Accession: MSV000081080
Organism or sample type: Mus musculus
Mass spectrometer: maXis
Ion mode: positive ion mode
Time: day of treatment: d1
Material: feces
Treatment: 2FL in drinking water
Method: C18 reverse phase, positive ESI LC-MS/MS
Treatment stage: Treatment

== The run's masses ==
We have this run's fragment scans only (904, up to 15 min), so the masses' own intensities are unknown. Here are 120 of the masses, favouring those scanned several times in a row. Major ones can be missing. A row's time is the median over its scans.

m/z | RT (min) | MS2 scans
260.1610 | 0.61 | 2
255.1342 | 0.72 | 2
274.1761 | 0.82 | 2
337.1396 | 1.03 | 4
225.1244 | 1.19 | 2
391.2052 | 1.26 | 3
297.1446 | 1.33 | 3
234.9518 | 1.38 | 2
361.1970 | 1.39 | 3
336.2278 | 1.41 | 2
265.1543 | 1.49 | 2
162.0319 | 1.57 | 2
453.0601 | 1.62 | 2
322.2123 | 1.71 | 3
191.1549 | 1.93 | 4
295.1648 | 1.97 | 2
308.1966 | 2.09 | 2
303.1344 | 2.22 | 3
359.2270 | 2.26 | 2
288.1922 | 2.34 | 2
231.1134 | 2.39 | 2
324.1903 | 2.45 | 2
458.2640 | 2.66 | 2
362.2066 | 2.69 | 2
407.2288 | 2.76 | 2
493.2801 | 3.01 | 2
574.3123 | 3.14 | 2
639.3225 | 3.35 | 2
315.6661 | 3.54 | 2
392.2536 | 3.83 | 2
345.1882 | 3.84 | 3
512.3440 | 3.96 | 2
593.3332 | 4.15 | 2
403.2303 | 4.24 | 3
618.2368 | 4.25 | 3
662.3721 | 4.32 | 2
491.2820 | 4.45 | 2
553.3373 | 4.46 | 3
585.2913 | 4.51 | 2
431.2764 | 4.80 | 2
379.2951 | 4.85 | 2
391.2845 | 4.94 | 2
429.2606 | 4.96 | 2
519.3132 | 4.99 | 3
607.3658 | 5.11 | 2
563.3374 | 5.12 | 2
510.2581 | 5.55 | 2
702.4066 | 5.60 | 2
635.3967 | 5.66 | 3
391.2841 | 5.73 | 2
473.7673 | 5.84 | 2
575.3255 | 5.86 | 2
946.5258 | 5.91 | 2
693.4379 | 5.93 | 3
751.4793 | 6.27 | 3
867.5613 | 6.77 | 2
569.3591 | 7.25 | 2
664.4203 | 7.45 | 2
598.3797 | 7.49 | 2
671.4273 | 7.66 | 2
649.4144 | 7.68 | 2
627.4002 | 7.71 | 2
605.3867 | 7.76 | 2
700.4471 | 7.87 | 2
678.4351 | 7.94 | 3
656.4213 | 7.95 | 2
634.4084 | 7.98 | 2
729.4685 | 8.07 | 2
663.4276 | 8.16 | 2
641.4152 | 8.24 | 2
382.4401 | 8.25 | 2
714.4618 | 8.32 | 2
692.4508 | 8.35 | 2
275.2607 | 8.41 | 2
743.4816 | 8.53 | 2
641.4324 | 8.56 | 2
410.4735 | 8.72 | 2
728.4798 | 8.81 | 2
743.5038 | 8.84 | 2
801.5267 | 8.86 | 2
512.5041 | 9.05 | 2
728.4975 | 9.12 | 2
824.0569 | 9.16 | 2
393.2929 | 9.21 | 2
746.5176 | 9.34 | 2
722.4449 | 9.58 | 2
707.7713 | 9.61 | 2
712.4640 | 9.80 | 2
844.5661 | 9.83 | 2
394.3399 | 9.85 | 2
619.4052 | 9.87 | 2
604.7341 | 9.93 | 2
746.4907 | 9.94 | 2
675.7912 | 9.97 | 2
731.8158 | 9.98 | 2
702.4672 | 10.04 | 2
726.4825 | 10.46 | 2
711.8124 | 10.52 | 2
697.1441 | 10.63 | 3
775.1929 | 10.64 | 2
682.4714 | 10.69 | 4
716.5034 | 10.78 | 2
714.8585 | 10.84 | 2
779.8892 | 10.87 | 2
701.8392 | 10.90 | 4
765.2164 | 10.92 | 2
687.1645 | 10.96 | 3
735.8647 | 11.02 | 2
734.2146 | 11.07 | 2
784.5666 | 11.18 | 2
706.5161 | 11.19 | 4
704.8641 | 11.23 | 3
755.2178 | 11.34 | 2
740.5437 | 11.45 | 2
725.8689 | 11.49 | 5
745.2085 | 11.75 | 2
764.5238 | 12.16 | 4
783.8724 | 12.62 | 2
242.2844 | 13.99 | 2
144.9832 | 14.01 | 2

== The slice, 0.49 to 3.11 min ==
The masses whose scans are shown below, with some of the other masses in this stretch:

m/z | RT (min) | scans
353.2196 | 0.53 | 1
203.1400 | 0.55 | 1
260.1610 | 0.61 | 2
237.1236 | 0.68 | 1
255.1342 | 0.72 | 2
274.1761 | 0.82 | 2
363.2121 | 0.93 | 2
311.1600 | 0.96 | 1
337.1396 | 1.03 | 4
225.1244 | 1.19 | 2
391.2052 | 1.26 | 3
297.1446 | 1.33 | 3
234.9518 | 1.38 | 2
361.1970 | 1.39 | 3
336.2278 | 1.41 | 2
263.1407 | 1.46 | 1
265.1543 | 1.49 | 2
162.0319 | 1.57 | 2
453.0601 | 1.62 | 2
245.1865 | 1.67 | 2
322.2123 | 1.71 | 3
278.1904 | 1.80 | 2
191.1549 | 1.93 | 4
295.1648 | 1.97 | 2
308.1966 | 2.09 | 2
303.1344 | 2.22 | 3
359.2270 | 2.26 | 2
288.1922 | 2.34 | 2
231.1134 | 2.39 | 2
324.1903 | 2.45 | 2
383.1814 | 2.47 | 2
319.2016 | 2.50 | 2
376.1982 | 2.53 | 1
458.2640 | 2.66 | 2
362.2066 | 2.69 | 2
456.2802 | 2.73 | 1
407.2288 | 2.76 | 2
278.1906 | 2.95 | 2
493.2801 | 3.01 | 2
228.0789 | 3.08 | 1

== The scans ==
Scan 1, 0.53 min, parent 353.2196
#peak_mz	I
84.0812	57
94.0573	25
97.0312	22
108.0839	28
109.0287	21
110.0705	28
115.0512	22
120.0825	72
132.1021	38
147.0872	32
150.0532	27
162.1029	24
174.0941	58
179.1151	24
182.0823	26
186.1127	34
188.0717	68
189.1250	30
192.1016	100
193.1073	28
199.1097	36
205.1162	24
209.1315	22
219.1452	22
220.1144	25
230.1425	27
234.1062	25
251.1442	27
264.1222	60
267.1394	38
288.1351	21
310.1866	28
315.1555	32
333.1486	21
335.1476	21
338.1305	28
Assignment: Fragments with one fitting formula: 162.1029 C9H12N3+, 109.0287 C6H5O2+, 84.0812 C5H10N+. Possible markers: 84.0812 (lysine or pipecolate immonium).

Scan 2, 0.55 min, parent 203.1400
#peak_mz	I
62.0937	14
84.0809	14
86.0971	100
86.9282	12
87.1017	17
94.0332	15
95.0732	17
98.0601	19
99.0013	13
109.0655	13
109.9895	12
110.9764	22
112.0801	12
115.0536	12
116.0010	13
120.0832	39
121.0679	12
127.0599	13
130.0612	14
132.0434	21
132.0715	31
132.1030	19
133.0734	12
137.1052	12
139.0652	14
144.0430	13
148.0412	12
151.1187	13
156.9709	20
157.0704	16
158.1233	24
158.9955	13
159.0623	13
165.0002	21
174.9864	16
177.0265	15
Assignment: Fragments with one fitting formula: 132.1030 C6H14NO2+, 109.0655 C7H9O+, 86.0971 C5H12N+, 84.0809 C5H10N+. Possible markers: 86.0971 (leucine or isoleucine immonium).

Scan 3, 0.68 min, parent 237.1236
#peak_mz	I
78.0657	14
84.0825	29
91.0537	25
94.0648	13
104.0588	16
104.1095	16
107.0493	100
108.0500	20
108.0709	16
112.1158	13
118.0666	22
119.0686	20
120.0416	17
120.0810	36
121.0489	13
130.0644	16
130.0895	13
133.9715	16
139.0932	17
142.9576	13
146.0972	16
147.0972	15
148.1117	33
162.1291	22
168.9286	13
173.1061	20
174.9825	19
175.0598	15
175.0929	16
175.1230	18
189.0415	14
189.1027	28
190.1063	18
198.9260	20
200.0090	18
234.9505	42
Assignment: Ion formula probably C12H17N2O3+. Much of the strong signal is not assigned to this ion.

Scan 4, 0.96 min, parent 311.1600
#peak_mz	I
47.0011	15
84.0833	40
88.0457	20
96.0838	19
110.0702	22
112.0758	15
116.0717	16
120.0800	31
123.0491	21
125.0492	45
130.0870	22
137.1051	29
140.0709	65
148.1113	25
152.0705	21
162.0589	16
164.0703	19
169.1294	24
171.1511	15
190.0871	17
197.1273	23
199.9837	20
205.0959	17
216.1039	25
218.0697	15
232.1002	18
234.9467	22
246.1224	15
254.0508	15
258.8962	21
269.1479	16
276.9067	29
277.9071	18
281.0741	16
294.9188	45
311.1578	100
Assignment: Fragments with one fitting formula: 130.0870 C6H12NO2+, 116.0717 C5H10NO2+.

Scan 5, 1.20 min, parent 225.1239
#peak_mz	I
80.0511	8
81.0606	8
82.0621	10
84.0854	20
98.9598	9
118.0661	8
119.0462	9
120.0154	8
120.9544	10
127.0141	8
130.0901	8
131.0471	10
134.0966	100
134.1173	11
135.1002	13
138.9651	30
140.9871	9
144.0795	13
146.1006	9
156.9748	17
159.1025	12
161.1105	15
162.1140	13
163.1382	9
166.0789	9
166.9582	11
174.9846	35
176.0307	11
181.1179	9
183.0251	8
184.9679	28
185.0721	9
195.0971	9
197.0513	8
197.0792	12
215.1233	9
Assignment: Ion formula probably C11H17N2O3+. Much of the strong signal is not assigned to this ion.

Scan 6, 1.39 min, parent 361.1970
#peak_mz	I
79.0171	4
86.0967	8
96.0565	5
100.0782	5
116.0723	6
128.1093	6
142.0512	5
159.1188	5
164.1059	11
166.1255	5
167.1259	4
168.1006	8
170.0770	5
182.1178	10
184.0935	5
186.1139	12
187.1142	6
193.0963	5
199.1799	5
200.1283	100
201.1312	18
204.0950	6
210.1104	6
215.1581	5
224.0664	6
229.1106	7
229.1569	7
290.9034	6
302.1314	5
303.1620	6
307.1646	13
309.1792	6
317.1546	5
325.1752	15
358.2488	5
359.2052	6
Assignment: Composition C16H29N2O7+; not identified further. Confidence 0.93.
Assigned peaks:
- 86.0967 C5H12N+
- 142.0512 C6H8NO3+
- 182.1178 C10H16NO2+ (loss of C6H13NO5)
- 186.1139 C9H16NO3+ (loss of C7H13NO4)
- 200.1283 C10H18NO3+ (loss of C6H11NO4)
- 325.1752 C16H25N2O5+ (loss of 2 H2O)

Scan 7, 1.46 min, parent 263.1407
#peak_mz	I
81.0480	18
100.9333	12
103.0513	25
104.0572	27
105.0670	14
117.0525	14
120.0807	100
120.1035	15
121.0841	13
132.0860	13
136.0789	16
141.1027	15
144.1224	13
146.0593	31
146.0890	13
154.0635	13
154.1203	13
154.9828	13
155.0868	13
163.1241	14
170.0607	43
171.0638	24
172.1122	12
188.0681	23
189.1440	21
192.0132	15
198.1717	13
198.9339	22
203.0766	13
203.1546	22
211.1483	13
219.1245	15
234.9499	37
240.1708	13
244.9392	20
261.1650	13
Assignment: Fragments with one fitting formula: 172.1122 C12H14N+, 155.0868 C12H11+, 141.1027 C7H13N2O+, 120.0807 C8H10N+. Possible markers: 120.0807 (phenylalanine immonium).

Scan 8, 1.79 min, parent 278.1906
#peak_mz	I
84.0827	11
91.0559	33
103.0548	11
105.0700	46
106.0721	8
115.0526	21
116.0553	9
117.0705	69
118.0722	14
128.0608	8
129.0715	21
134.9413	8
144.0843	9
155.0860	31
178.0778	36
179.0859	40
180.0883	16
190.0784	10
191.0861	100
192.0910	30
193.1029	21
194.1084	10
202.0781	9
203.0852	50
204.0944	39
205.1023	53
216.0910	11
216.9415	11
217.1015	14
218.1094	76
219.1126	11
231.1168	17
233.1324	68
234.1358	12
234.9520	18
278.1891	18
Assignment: Composition C20H24N+; not identified further. Confidence 1.00. Likely class: Dibenzocycloheptenes.
Assigned peaks:
- 103.0548 C8H7+ (loss of C12H17N)
- 105.0700 C8H9+ (loss of C12H15N)
- 117.0705 C9H9+ (loss of C11H15N)
- 155.0860 C12H11+ (loss of C8H13N)
- 178.0778 C14H10+•
- 179.0859 C14H11+ (loss of C6H13N)
- 191.0861 C15H11+ (loss of C5H13N)
- 204.0944 C16H12+•
- 205.1023 C16H13+ (loss of C4H11N)
- 218.1094 C17H14+•
- 233.1324 C18H17+ (loss of C2H7N)
- 278.1891 C20H24N+ precursor

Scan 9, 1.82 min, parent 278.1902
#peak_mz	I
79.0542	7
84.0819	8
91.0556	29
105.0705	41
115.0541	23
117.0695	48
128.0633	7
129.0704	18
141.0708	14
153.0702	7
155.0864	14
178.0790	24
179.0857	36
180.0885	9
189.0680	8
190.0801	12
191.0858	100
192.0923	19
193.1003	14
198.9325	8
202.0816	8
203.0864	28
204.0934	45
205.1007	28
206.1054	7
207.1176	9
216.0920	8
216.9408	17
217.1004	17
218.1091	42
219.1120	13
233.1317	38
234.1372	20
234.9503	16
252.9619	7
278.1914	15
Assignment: Composition C20H24N+; not identified further. Confidence 1.00. Likely class: Dibenzocycloheptenes.
Assigned peaks:
- 79.0542 C6H7+ (loss of C14H17N)
- 84.0819 C5H10N+ (loss of C15H14)
- 105.0705 C8H9+ (loss of C12H15N)
- 115.0541 C9H7+ (loss of C11H17N)
- 117.0695 C9H9+ (loss of C11H15N)
- 129.0704 C10H9+ (loss of C10H15N)
- 141.0708 C11H9+ (loss of C9H15N)
- 153.0702 C12H9+ (loss of C8H15N)
- 155.0864 C12H11+ (loss of C8H13N)
- 178.0790 C14H10+•
- 179.0857 C14H11+ (loss of C6H13N)
- 191.0858 C15H11+ (loss of C5H13N)
- 204.0934 C16H12+•
- 207.1176 C16H15+ (loss of C4H9N)
- 218.1091 C17H14+•
- 278.1914 C20H24N+ precursor

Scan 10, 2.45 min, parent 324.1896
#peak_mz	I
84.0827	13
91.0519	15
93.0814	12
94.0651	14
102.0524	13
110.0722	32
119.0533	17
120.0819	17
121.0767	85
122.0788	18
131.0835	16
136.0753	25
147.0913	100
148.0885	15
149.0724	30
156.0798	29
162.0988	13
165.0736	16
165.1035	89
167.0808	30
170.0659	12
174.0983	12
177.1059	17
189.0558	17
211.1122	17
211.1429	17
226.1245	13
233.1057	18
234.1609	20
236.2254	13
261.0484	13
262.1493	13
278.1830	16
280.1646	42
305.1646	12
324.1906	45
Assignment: Fragments with one fitting formula: 147.0913 C9H11N2+, 121.0767 C7H9N2+, 120.0819 C8H10N+, 94.0651 C6H8N+. Possible markers: 120.0819 (phenylalanine immonium).

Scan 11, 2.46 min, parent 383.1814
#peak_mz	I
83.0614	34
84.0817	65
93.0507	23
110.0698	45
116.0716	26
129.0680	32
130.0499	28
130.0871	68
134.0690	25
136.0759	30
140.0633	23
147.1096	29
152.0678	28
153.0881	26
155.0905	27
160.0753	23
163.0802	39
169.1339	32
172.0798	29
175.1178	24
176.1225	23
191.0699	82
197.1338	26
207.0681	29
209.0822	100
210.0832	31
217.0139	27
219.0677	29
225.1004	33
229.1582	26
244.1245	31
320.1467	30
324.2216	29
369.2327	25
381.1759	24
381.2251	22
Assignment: Fragments with one fitting formula: 130.0871 C6H12NO2+, 130.0499 C5H8NO3+, 116.0716 C5H10NO2+, 84.0817 C5H10N+, 83.0614 C4H7N2+. Possible markers: 84.0817 (lysine or pipecolate immonium).

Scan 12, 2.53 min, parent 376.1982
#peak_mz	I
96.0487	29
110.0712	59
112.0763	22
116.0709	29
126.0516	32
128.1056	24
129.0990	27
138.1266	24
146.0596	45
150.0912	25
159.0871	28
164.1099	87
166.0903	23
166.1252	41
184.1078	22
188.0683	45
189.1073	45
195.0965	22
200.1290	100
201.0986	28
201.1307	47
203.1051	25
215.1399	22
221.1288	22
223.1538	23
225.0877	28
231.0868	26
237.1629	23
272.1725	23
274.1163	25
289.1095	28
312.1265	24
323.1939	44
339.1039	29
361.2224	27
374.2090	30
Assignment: Fragments with one fitting formula: 116.0709 C5H10NO2+, 112.0763 C6H10NO+, 110.0712 C5H8N3+. Possible markers: 110.0712 (histidine immonium).

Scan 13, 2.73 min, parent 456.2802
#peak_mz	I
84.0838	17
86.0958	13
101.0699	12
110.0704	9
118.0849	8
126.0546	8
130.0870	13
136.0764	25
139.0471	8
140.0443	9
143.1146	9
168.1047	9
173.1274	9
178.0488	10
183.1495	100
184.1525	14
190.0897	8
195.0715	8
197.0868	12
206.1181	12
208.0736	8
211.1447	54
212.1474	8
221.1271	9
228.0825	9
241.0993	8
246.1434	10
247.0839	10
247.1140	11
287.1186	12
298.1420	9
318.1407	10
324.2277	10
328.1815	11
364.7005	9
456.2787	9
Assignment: Fragments with one fitting formula: 136.0764 C8H10NO+, 130.0870 C6H12NO2+. Possible markers: 136.0764 (tyrosine immonium).

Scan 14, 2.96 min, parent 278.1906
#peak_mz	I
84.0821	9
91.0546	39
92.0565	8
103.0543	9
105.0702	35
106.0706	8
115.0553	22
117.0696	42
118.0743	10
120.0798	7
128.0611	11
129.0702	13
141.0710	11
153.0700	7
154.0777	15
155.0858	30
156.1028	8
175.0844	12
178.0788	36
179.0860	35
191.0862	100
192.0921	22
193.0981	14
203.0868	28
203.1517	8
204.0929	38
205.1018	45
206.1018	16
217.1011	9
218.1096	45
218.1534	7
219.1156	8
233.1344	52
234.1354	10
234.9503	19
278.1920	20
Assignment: Composition C20H24N+; not identified further. Confidence 1.00. Likely class: Dibenzocycloheptenes.
Assigned peaks:
- 91.0546 C7H7+ (loss of C13H17N)
- 103.0543 C8H7+ (loss of C12H17N)
- 105.0702 C8H9+ (loss of C12H15N)
- 115.0553 C9H7+ (loss of C11H17N)
- 117.0696 C9H9+ (loss of C11H15N)
- 129.0702 C10H9+ (loss of C10H15N)
- 141.0710 C11H9+ (loss of C9H15N)
- 153.0700 C12H9+ (loss of C8H15N)
- 154.0777 C12H10+•
- 155.0858 C12H11+ (loss of C8H13N)
- 178.0788 C14H10+•
- 179.0860 C14H11+ (loss of C6H13N)
- 191.0862 C15H11+ (loss of C5H13N)
- 205.1018 C16H13+ (loss of C4H11N)
- 218.1096 C17H14+•
- 233.1344 C18H17+ (loss of C2H7N)
- 278.1920 C20H24N+ precursor

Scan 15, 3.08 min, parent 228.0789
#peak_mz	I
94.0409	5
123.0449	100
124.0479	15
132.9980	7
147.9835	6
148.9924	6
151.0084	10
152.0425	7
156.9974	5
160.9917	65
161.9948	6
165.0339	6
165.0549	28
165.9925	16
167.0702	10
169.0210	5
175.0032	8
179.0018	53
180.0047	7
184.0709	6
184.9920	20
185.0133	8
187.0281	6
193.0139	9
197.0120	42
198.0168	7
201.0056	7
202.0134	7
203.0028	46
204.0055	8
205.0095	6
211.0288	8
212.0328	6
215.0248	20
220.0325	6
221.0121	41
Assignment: Fragments with one fitting formula: 123.0449 C7H7O2+.

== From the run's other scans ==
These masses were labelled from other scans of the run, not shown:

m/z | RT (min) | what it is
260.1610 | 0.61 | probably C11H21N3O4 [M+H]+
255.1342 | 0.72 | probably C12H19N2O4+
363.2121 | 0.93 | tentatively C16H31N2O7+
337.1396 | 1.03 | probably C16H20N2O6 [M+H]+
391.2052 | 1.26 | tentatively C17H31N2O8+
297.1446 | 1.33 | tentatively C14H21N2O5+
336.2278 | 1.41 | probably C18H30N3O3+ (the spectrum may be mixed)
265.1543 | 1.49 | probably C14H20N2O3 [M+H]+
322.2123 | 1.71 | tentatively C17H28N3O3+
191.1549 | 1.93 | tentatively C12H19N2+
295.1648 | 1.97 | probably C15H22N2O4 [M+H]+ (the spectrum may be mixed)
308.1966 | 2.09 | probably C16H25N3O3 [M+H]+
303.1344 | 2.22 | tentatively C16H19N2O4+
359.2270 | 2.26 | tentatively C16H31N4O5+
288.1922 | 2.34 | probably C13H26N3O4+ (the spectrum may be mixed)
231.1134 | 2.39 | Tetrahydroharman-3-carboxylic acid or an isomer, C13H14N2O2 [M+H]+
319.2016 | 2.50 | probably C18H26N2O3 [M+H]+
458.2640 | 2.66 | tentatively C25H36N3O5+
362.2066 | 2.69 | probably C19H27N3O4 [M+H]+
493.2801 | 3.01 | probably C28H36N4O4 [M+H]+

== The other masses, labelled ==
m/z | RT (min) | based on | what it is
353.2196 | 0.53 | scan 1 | unknown
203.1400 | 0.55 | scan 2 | unknown
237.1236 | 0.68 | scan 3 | tentatively C12H17N2O3+ (the spectrum may be mixed)
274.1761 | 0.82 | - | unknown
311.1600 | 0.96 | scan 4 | unknown
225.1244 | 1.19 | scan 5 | tentatively C11H17N2O3+ (the spectrum may be mixed)
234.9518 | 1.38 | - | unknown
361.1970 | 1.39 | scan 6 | C16H29N2O7+
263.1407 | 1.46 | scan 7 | unknown
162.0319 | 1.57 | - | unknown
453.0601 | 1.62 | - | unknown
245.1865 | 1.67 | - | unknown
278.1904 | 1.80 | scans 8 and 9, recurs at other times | C20H24N+ (perhaps background, or a peak's tail)
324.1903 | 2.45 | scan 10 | unknown
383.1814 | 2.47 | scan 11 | unknown
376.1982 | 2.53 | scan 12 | unknown
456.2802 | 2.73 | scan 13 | unknown
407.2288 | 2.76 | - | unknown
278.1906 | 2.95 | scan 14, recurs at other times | C20H24N+ (perhaps background, or a peak's tail)
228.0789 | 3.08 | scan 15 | unknown